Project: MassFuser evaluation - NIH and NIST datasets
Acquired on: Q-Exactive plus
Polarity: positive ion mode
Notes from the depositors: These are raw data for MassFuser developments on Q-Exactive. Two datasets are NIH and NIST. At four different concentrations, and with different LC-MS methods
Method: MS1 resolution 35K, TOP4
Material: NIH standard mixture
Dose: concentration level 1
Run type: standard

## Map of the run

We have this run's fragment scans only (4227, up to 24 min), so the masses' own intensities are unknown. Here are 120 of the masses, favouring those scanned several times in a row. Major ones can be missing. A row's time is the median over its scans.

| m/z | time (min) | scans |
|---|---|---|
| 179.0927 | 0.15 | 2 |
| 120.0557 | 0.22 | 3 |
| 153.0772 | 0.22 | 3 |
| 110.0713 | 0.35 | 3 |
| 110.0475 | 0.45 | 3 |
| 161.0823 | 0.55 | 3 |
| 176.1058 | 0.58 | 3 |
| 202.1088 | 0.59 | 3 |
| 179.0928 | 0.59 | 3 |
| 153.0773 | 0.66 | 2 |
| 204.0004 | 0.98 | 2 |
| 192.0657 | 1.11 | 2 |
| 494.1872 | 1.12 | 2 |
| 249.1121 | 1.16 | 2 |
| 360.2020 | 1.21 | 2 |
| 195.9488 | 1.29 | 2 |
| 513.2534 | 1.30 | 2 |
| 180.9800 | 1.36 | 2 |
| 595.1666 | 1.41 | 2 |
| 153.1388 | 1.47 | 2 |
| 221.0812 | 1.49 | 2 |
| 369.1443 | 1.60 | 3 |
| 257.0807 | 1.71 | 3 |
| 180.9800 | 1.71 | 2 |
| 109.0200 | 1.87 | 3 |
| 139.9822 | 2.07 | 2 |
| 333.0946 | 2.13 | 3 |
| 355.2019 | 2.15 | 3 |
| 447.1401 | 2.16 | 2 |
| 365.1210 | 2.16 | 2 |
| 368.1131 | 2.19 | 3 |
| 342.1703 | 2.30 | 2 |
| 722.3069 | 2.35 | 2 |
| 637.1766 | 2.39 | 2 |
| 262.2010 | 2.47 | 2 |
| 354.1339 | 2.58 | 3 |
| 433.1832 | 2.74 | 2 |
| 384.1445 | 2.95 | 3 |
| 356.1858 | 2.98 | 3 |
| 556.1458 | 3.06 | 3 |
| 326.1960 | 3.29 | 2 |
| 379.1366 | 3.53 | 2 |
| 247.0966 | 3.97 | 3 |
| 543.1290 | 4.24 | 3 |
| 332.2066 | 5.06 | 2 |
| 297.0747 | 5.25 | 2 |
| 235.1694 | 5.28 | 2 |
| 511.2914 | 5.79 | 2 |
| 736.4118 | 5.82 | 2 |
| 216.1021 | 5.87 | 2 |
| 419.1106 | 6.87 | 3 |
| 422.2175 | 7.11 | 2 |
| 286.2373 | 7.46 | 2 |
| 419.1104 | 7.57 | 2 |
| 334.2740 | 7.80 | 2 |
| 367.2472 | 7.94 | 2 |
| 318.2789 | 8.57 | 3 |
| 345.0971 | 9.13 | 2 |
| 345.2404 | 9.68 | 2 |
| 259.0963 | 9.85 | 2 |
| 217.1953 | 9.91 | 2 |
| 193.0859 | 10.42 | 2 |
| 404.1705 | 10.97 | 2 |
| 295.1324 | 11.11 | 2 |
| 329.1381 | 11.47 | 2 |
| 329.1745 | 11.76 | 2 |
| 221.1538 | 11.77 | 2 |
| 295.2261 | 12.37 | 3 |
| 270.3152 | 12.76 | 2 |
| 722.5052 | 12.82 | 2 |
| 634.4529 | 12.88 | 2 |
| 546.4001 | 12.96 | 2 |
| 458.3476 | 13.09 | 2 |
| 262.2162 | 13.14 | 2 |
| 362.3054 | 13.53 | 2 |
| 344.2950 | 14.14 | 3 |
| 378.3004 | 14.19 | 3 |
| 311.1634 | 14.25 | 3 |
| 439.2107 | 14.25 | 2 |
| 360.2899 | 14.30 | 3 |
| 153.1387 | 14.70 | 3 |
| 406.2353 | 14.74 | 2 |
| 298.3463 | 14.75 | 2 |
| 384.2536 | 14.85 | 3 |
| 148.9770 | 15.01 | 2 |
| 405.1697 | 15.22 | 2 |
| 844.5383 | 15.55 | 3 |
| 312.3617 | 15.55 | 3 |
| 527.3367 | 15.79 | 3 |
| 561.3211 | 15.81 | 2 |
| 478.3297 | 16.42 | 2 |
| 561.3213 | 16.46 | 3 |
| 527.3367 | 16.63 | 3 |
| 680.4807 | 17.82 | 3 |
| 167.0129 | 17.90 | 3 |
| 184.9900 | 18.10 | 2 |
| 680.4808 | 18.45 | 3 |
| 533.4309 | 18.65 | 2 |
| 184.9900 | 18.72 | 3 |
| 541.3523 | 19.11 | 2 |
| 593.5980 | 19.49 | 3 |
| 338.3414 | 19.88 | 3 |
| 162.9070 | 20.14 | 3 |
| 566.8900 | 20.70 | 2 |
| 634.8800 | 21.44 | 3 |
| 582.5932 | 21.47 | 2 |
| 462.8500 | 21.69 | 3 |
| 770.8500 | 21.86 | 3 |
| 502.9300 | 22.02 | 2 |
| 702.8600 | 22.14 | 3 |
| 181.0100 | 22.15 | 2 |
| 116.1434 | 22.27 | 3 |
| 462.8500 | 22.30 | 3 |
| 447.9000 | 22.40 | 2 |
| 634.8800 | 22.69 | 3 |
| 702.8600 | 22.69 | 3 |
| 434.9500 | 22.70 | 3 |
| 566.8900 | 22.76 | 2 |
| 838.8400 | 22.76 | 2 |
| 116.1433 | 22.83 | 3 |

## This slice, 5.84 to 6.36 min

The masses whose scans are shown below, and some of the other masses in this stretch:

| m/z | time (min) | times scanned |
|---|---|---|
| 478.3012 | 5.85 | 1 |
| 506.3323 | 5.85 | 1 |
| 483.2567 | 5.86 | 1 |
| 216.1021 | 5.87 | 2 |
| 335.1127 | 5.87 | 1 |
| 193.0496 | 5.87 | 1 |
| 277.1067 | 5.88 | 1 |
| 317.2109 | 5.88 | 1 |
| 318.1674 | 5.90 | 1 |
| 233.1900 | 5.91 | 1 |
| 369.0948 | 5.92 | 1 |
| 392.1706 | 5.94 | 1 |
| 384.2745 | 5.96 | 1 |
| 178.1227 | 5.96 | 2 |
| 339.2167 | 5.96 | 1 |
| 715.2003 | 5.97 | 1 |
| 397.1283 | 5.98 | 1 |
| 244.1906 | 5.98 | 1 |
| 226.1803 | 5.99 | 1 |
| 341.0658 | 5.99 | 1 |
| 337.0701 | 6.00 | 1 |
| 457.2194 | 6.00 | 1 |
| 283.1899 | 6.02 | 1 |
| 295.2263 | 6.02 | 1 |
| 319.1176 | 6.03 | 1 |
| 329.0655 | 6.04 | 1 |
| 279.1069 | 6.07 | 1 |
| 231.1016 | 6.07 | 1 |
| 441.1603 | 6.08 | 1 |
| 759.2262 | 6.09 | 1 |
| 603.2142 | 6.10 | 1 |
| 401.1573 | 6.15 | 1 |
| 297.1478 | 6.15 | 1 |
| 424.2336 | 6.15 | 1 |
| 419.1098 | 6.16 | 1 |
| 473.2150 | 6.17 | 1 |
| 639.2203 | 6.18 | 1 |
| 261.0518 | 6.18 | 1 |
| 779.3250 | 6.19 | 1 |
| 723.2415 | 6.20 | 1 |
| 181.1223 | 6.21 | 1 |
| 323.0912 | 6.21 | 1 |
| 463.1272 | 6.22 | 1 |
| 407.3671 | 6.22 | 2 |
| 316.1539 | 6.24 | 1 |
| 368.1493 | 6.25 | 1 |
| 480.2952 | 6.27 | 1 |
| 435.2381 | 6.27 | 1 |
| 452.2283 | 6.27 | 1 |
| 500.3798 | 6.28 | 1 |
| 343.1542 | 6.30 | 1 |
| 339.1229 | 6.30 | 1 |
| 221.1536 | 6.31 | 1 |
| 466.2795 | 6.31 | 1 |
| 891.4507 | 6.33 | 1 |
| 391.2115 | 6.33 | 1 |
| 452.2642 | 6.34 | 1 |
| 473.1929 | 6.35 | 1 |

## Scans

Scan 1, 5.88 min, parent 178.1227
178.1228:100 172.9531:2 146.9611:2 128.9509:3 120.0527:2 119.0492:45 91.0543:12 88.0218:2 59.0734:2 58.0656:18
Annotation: Composition C11H16NO+; not identified further.
Peaks:
m/z 58.0656 C3H8N+
m/z 91.0543 C7H7+ (C4H9NO lost)
m/z 119.0492 C8H7O+ (C3H9N lost)
m/z 178.1228 precursor
Candidates for C11H16NO [M]+, with the chance of each:
(3-formylphenyl)methyl-trimethylazanium, C[N+](C)(C)Cc1cccc(C=O)c1: 34%
(2-formylphenyl)methyl-trimethylazanium, C[N+](C)(C)Cc1ccccc1C=O: 27%
trimethyl(phenacyl)azanium, C[N+](C)(C)CC(=O)c1ccccc1: 16%
(4-formylphenyl)methyl-trimethylazanium, C[N+](C)(C)Cc1ccc(C=O)cc1: 4%
not listed: 19%

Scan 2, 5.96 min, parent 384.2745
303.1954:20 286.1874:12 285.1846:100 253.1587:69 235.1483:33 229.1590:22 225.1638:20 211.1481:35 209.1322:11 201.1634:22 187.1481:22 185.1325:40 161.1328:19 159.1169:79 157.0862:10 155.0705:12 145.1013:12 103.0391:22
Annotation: Likely formula C21H34O5 ([M+NH4]+, ion C21H38NO5+).
Peaks:
m/z 103.0391 C4H7O3+
m/z 145.1013 C11H13+
m/z 155.0705 C8H11O3+
m/z 157.0862 C8H13O3+
m/z 159.1169 C12H15+
m/z 161.1328 C12H17+
m/z 185.1325 C14H17+
m/z 187.1481 C14H19+
m/z 201.1634 C15H21+
m/z 209.1322 C16H17+
m/z 211.1481 C16H19+
m/z 253.1587 C18H21O+
m/z 285.1846 C19H25O2+
m/z 303.1954 C19H27O3+

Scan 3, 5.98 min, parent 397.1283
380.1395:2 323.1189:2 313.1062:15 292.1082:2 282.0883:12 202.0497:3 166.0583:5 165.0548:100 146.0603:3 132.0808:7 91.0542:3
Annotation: Tentatively CC=CC1=CC2=CC(=O)C(C)(OC(=O)c3c(C)cc(O)cc3OC)C(=O)C2=CO1 (C22H20O7, [M+H]+).
Peaks:
m/z 165.0548 C9H9O3+
m/z 282.0883 C17H14O4+•
m/z 313.1062 C18H17O5+ (C4H4O2 lost)
Candidates for C22H20O7 [M+H]+, with the chance of each:
CC=CC1=CC2=CC(=O)C(C)(OC(=O)c3c(C)cc(O)cc3OC)C(=O)C2=CO1: 61%
not listed: 39%

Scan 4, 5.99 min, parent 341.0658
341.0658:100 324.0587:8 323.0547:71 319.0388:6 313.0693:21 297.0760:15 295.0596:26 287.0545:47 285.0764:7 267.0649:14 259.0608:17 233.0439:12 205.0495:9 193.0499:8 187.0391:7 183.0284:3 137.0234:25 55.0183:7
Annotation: Composition C18H13O7+; not identified further.
Peaks:
m/z 55.0183 C3H3O+
m/z 137.0234 C7H5O3+
m/z 183.0284 C8H7O5+
m/z 187.0391 C11H7O3+
m/z 193.0499 C10H9O4+
m/z 205.0495 C11H9O4+
m/z 233.0439 C12H9O5+
m/z 259.0608 C14H11O5+ (C4H2O2 lost)
m/z 267.0649 C16H11O4+ (C2H2O3 lost)
m/z 285.0764 C16H13O5+ (C2O2 lost)
m/z 287.0545 C15H11O6+ (C3H2O lost)
m/z 295.0596 C17H11O5+ (CH2O2 lost)
m/z 297.0760 C17H13O5+ (CO2 lost)
m/z 323.0547 C18H11O6+ (H2O lost)
m/z 341.0658 precursor

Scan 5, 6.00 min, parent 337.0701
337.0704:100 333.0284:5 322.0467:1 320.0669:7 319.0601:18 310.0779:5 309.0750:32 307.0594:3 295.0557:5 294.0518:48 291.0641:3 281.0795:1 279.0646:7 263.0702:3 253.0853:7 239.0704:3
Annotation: Composition C19H13O6+; not identified further.
Peaks:
m/z 239.0704 C15H11O3+ (C4H2O3 lost)
m/z 253.0853 C16H13O3+ (C3O3 lost)
m/z 263.0702 C17H11O3+ (C2H2O3 lost)
m/z 279.0646 C17H11O4+ (C2H2O2 lost)
m/z 291.0641 C18H11O4+ (CH2O2 lost)
m/z 294.0518 C17H10O5+•
m/z 307.0594 C18H11O5+ (CH2O lost)
m/z 309.0750 C18H13O5+ (CO lost)
m/z 319.0601 C19H11O5+ (H2O lost)
m/z 320.0669 C19H12O5+•
m/z 337.0704 precursor
Candidates for C19H12O6 [M+H]+, with the chance of each:
1,7,8,12-tetrahydroxy-3-methylbenzo[a]anthracene-5,6-dione, Cc1cc(O)c2c(c1)C(=O)C(=O)c1c-2c(O)c2cccc(O)c2c1O: 8%
5,12-dihydroxy-10-methoxy-4H-tetracene-1,6,11-trione, COc1cccc2c1C(=O)c1c(O)c3c(c(O)c1C2=O)CC=CC3=O: 4%
not listed: 88%

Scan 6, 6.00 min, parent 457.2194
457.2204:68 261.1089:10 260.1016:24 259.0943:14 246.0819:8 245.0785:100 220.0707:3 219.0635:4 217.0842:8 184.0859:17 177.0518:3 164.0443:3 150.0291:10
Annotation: Likely formula C24H34O7 ([M+Na]+, ion C24H34NaO7+).
Peaks:
m/z 184.0859 C11H13NaO+•
m/z 217.0842 C11H14NaO3+
m/z 245.0785 C12H14NaO4+
m/z 259.0943 C13H16NaO4+
m/z 260.1016 C13H17NaO4+•
m/z 261.1089 C13H18NaO4+
m/z 457.2204 precursor
Candidates for C24H34O7 [M+Na]+, with the chance of each:
Penicyrone B, COc1c(C)c(C(C)(O)C=C(C)C(O)C(C)=CC2(C)OC(C)C3(C)OC23)oc(=O)c1C: 24%
COc1c(C)c(C(C)=CC(C)(O)C(O)C(C)=CC2(C)OC(C)C3(C)OC23)oc(=O)c1C (in silico): 8%
not listed: 68%

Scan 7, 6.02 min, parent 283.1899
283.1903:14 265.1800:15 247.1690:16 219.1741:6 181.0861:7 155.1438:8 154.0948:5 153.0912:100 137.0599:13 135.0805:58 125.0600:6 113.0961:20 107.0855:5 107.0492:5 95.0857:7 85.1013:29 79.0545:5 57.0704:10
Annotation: Putatively 8-hydroxy-2-[(1S)-1-hydroxyheptyl]-2,3,4,6,7,8-hexahydrochromen-5-one (C16H26O4, [M+H]+): C1CC(O)C2=C(CCC(C(O)CCCCCC)O2)C1=O.
Peaks:
m/z 57.0704 C4H9+ (*CCCC)
m/z 79.0545 C6H7+
m/z 85.1013 C6H13+ (*CCCCCC)
m/z 95.0857 C7H11+
m/z 107.0492 C7H7O+
m/z 107.0855 C8H11+
m/z 113.0961 C7H13O+
m/z 125.0600 C7H9O2+
m/z 135.0805 C9H11O+
m/z 137.0599 C8H9O2+
m/z 153.0912 C9H13O2+
m/z 155.1438 C10H19O+
m/z 219.1741 C15H23O+ (CH2O2 + H2O lost)
m/z 247.1690 C16H23O2+ (2 H2O lost)
m/z 265.1800 C16H25O3+ (H2O lost)
m/z 283.1903 precursor

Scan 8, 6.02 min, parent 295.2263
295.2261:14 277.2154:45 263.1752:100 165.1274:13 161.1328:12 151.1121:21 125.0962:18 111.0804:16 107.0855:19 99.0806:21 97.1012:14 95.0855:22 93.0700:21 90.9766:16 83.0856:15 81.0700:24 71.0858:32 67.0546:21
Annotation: Composition C18H31O3+; not identified further.
Peaks:
m/z 67.0546 C5H7+
m/z 71.0858 C5H11+
m/z 81.0700 C6H9+
m/z 83.0856 C6H11+
m/z 93.0700 C7H9+
m/z 95.0855 C7H11+
m/z 97.1012 C7H13+
m/z 99.0806 C6H11O+
m/z 107.0855 C8H11+
m/z 111.0804 C7H11O+
m/z 125.0962 C8H13O+
m/z 151.1121 C10H15O+
m/z 161.1328 C12H17+
m/z 165.1274 C11H17O+
m/z 277.2154 C18H29O2+ (H2O lost)
m/z 295.2261 precursor

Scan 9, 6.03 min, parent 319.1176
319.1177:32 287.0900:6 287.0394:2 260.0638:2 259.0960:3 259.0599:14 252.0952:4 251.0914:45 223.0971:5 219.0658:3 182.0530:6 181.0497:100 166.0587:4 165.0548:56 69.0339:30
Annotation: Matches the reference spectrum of Dechlorogriseofulvin. Formula C17H18O6, ion [M+H]+, structure COC1=CC(=O)CC(C)C12Oc1cc(OC)cc(OC)c1C2=O.
Peaks:
m/z 69.0339 C4H5O+
m/z 165.0548 C9H9O3+
m/z 181.0497 C9H9O4+
m/z 219.0658 C12H11O4+
m/z 223.0971 C12H15O4+ (C5H4O2 lost)
m/z 251.0914 C13H15O5+ (C4H4O lost)
m/z 259.0960 C15H15O4+ (C2H4O2 lost)
m/z 319.1177 precursor

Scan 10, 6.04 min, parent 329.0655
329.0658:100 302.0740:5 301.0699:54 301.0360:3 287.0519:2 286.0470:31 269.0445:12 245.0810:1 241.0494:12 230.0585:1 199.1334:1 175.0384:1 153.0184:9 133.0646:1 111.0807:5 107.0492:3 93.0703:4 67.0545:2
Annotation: Composition C17H13O7+; not identified further.
Peaks:
m/z 107.0492 C7H7O+
m/z 153.0184 C7H5O4+
m/z 241.0494 C14H9O4+ (C3H4O3 lost)
m/z 269.0445 C15H9O5+ (C2H4O2 lost)
m/z 286.0470 C15H10O6+•
m/z 301.0699 C16H13O6+ (CO lost)
m/z 329.0658 precursor

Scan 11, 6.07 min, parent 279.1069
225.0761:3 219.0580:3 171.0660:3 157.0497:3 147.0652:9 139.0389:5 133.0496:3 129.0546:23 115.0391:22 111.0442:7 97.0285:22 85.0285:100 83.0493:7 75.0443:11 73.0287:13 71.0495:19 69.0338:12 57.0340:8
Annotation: Composition C11H19O8+; not identified further.
Peaks:
m/z 57.0340 C3H5O+
m/z 69.0338 C4H5O+
m/z 71.0495 C4H7O+
m/z 73.0287 C3H5O2+
m/z 75.0443 C3H7O2+
m/z 83.0493 C5H7O+
m/z 85.0285 C4H5O2+
m/z 97.0285 C5H5O2+
m/z 111.0442 C6H7O2+
m/z 115.0391 C5H7O3+
m/z 129.0546 C6H9O3+
m/z 139.0389 C7H7O3+
m/z 147.0652 C6H11O4+
Candidates for C11H20O9 [M+H-H2O]+, with the chance of each:
CC1OC(OC2C(O)OCC(O)C2O)C(O)C(O)C1O: 11%
not listed: 89%

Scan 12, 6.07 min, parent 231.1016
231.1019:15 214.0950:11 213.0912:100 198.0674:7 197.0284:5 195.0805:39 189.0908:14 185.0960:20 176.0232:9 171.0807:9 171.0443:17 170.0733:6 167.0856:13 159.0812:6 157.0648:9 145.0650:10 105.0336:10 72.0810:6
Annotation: Composition C14H15O3+; not identified further.
Peaks:
m/z 105.0336 C7H5O+
m/z 145.0650 C10H9O+ (C4H6O2 lost)
m/z 157.0648 C11H9O+ (C3H6O2 lost)
m/z 159.0812 C11H11O+ (C3H4O2 lost)
m/z 167.0856 C13H11+ (CH2O2 + H2O lost)
m/z 171.0443 C11H7O2+ (C3H8O lost)
m/z 171.0807 C12H11O+ (C2H4O2 lost)
m/z 185.0960 C13H13O+ (CH2O2 lost)
m/z 189.0908 C12H13O2+ (C2H2O lost)
m/z 195.0805 C14H11O+ (2 H2O lost)
m/z 213.0912 C14H13O2+ (H2O lost)
m/z 231.1019 precursor

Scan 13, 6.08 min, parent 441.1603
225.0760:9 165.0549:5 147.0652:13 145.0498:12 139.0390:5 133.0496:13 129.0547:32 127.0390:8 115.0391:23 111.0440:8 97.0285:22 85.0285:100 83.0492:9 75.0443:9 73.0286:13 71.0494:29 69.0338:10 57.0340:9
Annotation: Composition C17H29O13+; not identified further. Likely class: Organooxygen compounds.
Peaks:
m/z 57.0340 C3H5O+
m/z 69.0338 C4H5O+
m/z 71.0494 C4H7O+
m/z 73.0286 C3H5O2+
m/z 75.0443 C3H7O2+
m/z 83.0492 C5H7O+
m/z 85.0285 C4H5O2+
m/z 97.0285 C5H5O2+
m/z 111.0440 C6H7O2+
m/z 115.0391 C5H7O3+
m/z 127.0390 C6H7O3+
m/z 129.0547 C6H9O3+
m/z 133.0496 C5H9O4+
m/z 139.0390 C7H7O3+
m/z 145.0498 C6H9O4+
m/z 147.0652 C6H11O4+
m/z 165.0549 C9H9O3+
m/z 225.0760 C11H13O5+

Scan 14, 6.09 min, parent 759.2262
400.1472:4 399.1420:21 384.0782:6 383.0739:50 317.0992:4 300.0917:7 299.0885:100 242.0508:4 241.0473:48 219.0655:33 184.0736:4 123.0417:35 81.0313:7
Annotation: Candidate ion formulas, none certain: C38H40NaO15+ 0.59. Top candidate: [M+Na]+ of C38H40O15. If C38H40NaO15+: fragments: 399.1420 C20H24NaO7+, 383.0739 C18H16NaO8+, 299.0885 C15H16NaO5+, 241.0473 C12H10NaO4+, 219.0655 C12H11O4+, 123.0417 C5H8NaO2+, 81.0313 C3H6NaO+. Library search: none.

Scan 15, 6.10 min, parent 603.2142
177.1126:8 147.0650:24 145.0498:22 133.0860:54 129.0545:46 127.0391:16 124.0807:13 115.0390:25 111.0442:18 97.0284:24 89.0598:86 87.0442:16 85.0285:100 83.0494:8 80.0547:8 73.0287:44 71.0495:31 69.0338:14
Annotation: Composition C23H39O18+; not identified further.
Peaks:
m/z 69.0338 C4H5O+
m/z 71.0495 C4H7O+
m/z 73.0287 C3H5O2+
m/z 83.0494 C5H7O+
m/z 85.0285 C4H5O2+
m/z 87.0442 C4H7O2+
m/z 89.0598 C4H9O2+
m/z 97.0284 C5H5O2+
m/z 111.0442 C6H7O2+
m/z 115.0390 C5H7O3+
m/z 127.0391 C6H7O3+
m/z 129.0545 C6H9O3+
m/z 133.0860 C6H13O3+
m/z 145.0498 C6H9O4+
m/z 147.0650 C6H11O4+
m/z 177.1126 C8H17O4+

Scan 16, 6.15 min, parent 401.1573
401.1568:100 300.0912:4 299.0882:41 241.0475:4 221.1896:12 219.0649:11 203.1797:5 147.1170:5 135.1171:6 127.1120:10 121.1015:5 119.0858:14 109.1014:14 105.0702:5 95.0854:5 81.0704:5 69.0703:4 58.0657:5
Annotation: Likely formula C20H26O7 ([M+Na]+, ion C20H26NaO7+).
Peaks:
m/z 69.0703 C5H9+
m/z 81.0704 C6H9+
m/z 95.0854 C7H11+
m/z 105.0702 C8H9+
m/z 109.1014 C8H13+
m/z 119.0858 C9H11+
m/z 121.1015 C9H13+
m/z 127.1120 C8H15O+
m/z 135.1171 C10H15+
m/z 147.1170 C11H15+
m/z 203.1797 C15H23+
m/z 219.0649 C12H11O4+
m/z 241.0475 C12H10NaO4+
m/z 299.0882 C15H16NaO5+
m/z 401.1568 precursor

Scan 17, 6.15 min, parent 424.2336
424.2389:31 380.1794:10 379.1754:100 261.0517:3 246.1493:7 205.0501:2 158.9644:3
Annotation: Precursor loses C2H7N to 379.1754. Candidate ion formulas, none certain: C22H34NO7+ 0.55. If C22H34NO7+: fragment formulas: 379.1754 C20H27O7+, 246.1493 C15H20NO2+. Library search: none.

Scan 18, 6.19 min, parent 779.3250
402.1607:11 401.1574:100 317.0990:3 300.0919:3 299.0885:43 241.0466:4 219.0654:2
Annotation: Elutes with scan 16, and together they fit one molecule, C20H26O7, as [M+Na]+ there and [2M+Na]+ here. The ion is then C40H52NaO14+.
Peaks:
m/z 299.0885 C15H16NaO5+
m/z 401.1574 C20H26NaO7+

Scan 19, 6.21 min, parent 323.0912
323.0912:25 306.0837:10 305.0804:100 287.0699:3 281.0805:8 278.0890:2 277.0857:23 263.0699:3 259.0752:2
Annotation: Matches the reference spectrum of Tetrangomycin. Formula C19H14O5, ion [M+H]+, structure CC1(O)CC(=O)c2c(ccc3c2C(=O)c2cccc(O)c2C3=O)C1.
Peaks:
m/z 259.0752 C18H11O2+ (CH2O2 + H2O lost)
m/z 263.0699 C17H11O3+ (C2H4O2 lost)
m/z 277.0857 C18H13O3+ (CH2O2 lost)
m/z 281.0805 C17H13O4+ (C2H2O lost)
m/z 287.0699 C19H11O3+ (2 H2O lost)
m/z 305.0804 C19H13O4+ (H2O lost)
m/z 323.0912 precursor

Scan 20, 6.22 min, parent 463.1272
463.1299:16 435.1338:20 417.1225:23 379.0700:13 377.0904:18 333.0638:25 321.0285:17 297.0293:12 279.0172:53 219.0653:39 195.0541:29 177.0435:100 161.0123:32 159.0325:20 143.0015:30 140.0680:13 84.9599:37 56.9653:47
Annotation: Precursor loses CO to 435.1338, CH2O2 to 417.1225. Formula: undetermined. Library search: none.

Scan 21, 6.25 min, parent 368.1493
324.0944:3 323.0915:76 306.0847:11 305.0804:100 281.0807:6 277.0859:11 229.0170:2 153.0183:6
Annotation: Best ion formula, uncertain: C21H22NO5+.
Peaks:
m/z 153.0183 C7H5O4+
m/z 277.0859 C18H13O3+ (C3H9NO2 lost)
m/z 281.0807 C17H13O4+ (C4H9NO lost)
m/z 305.0804 C19H13O4+
m/z 323.0915 C19H15O5+ (C2H7N lost)

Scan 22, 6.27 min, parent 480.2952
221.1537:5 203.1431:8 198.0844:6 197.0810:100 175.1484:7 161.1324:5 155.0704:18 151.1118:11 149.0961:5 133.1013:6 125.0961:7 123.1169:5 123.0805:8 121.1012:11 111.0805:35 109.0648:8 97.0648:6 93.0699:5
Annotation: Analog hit: Verrucosidinol | COc1c(C)c(C(C)(O)C(O)C(C)=CC(C)=CC2(C)OC(C)C3(C)OC23)oc(=O)c1C | [M+NH4]+ | delta +28.0313 | +C2H4. That gives C26H38O7 ([M+NH4]+). Treat the relationship as a lead only.
Peaks:
m/z 93.0699 C7H9+
m/z 97.0648 C6H9O+
m/z 109.0648 C7H9O+
m/z 111.0805 C7H11O+
m/z 121.1012 C9H13+
m/z 123.0805 C8H11O+
m/z 123.1169 C9H15+
m/z 125.0961 C8H13O+
m/z 133.1013 C10H13+
m/z 149.0961 C10H13O+
m/z 151.1118 C10H15O+
m/z 155.0704 C8H11O3+
m/z 161.1324 C12H17+
m/z 175.1484 C13H19+
m/z 197.0810 C10H13O4+
m/z 203.1431 C14H19O+
m/z 221.1537 C14H21O2+

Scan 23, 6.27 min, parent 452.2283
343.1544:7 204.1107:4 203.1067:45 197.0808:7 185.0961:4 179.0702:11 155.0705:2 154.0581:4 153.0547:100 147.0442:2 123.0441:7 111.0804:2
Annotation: Likely formula C23H30O8 ([M+NH4]+, ion C23H34NO8+). Likely class: Diarylheptanoids.
Peaks:
m/z 123.0441 C7H7O2+
m/z 153.0547 C8H9O3+
m/z 179.0702 C10H11O3+
m/z 197.0808 C10H13O4+
m/z 203.1067 C13H15O2+
m/z 343.1544 C20H23O5+

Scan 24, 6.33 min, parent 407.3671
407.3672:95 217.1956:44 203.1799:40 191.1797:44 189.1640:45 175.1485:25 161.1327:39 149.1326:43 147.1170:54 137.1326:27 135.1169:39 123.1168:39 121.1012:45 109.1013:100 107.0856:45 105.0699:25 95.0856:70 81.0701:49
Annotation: Composition C30H47+; not identified further.
Peaks:
m/z 81.0701 C6H9+
m/z 95.0856 C7H11+
m/z 105.0699 C8H9+
m/z 107.0856 C8H11+
m/z 109.1013 C8H13+
m/z 121.1012 C9H13+
m/z 123.1168 C9H15+
m/z 135.1169 C10H15+
m/z 137.1326 C10H17+
m/z 147.1170 C11H15+
m/z 149.1326 C11H17+
m/z 161.1327 C12H17+
m/z 175.1485 C13H19+
m/z 189.1640 C14H21+
m/z 191.1797 C14H23+
m/z 203.1799 C15H23+
m/z 217.1956 C16H25+
m/z 407.3672 precursor

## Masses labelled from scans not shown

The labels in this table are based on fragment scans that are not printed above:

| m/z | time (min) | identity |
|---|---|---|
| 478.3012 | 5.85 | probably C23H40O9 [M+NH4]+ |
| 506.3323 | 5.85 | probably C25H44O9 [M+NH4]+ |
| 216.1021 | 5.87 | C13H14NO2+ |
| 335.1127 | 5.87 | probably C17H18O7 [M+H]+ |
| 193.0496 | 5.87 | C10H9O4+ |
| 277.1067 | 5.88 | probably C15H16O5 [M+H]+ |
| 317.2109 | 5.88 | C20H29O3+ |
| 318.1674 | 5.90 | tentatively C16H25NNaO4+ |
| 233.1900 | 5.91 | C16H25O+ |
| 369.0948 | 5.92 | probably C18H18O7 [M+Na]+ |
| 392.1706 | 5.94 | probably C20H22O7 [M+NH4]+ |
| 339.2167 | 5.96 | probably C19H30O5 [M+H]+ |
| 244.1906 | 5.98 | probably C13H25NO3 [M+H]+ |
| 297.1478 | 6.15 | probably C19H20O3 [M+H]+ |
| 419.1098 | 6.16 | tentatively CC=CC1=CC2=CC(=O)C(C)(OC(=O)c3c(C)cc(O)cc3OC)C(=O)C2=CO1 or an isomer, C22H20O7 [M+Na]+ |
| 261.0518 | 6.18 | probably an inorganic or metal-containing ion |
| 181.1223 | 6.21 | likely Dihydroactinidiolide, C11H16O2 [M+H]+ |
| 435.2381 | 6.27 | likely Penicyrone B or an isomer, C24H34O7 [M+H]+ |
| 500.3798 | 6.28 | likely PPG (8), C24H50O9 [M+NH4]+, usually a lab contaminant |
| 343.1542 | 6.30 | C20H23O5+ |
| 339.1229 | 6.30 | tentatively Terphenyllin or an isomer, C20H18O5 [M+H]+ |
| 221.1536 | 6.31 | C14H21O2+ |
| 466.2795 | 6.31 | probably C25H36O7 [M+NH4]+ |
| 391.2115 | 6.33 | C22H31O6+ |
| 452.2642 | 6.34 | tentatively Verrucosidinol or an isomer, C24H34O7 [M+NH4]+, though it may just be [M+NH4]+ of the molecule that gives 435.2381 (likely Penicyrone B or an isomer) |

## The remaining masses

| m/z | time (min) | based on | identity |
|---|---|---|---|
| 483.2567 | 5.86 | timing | probably [M+Na]+ of the molecule that gives 478.3012 (C23H40O9) |
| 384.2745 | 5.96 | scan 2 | probably C21H34O5 [M+NH4]+ |
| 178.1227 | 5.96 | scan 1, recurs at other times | C11H16NO+ (perhaps background, or a peak's tail) |
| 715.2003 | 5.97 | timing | probably [2M+Na]+ of the molecule that gives 369.0948 (C18H18O7) |
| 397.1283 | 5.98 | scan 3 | tentatively CC=CC1=CC2=CC(=O)C(C)(OC(=O)c3c(C)cc(O)cc3OC)C(=O)C2=CO1, C22H20O7 [M+H]+ |
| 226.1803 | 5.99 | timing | probably [M+H-H2O]+ of the molecule that gives 244.1906 (C13H25NO3) |
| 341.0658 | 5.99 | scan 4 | C18H13O7+ |
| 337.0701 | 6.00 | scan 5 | C19H13O6+ |
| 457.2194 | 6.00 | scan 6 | probably C24H34O7 [M+Na]+ |
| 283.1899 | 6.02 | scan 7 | putatively 8-hydroxy-2-[(1S)-1-hydroxyheptyl]-2,3,4,6,7,8-hexahydrochromen-5-one, C16H26O4 [M+H]+ |
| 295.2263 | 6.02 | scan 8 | C18H31O3+ |
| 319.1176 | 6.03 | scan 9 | putatively Dechlorogriseofulvin, C17H18O6 [M+H]+ |
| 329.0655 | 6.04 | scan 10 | C17H13O7+ |
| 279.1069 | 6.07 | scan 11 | C11H19O8+ |
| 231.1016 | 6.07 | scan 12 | C14H15O3+ |
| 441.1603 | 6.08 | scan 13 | C17H29O13+ |
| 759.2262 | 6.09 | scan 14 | unknown |
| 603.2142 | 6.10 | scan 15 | C23H39O18+ |
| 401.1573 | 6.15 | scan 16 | probably C20H26O7 [M+Na]+ |
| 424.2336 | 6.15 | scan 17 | unknown |
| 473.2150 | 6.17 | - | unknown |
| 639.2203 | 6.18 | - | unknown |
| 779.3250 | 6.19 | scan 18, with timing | probably [2M+Na]+ of the molecule that gives 401.1573 (C20H26O7) |
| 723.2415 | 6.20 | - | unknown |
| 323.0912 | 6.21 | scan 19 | putatively Tetrangomycin, C19H14O5 [M+H]+ |
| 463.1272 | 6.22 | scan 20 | unknown |
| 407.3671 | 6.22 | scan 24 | C30H47+ |
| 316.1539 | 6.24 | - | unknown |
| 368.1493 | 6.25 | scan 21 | tentatively C21H22NO5+ |
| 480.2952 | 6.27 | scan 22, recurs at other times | probably C26H38O7 [M+NH4]+ (perhaps background, or a peak's tail) |
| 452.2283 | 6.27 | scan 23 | probably C23H30O8 [M+NH4]+ |
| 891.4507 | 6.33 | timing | probably [2M+Na]+ of the molecule that gives 435.2381 (likely Penicyrone B or an isomer) |
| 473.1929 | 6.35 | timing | probably [M+K]+ of the molecule that gives 435.2381 (likely Penicyrone B or an isomer) |

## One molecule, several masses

- At 5.85 min, 2 masses probably come from one molecule, C23H40O9: 478.3012 [M+NH4]+ and 483.2567 [M+Na]+.
- At 5.92 min, 2 masses probably come from one molecule, C18H18O7: 369.0948 [M+Na]+ and 715.2003 [2M+Na]+.
- At 5.98 min, 2 masses probably come from one molecule, C13H25NO3: 244.1906 [M+H]+ and 226.1803 [M+H-H2O]+.
- At 6.15 min, 2 masses probably come from one molecule, C20H26O7: 401.1573 [M+Na]+ and 779.3250 [2M+Na]+.
- At 6.27 min, 3 masses probably come from one molecule, likely Penicyrone B or an isomer (C24H34O7): 435.2381 [M+H]+, 473.1929 [M+K]+ and 891.4507 [2M+Na]+.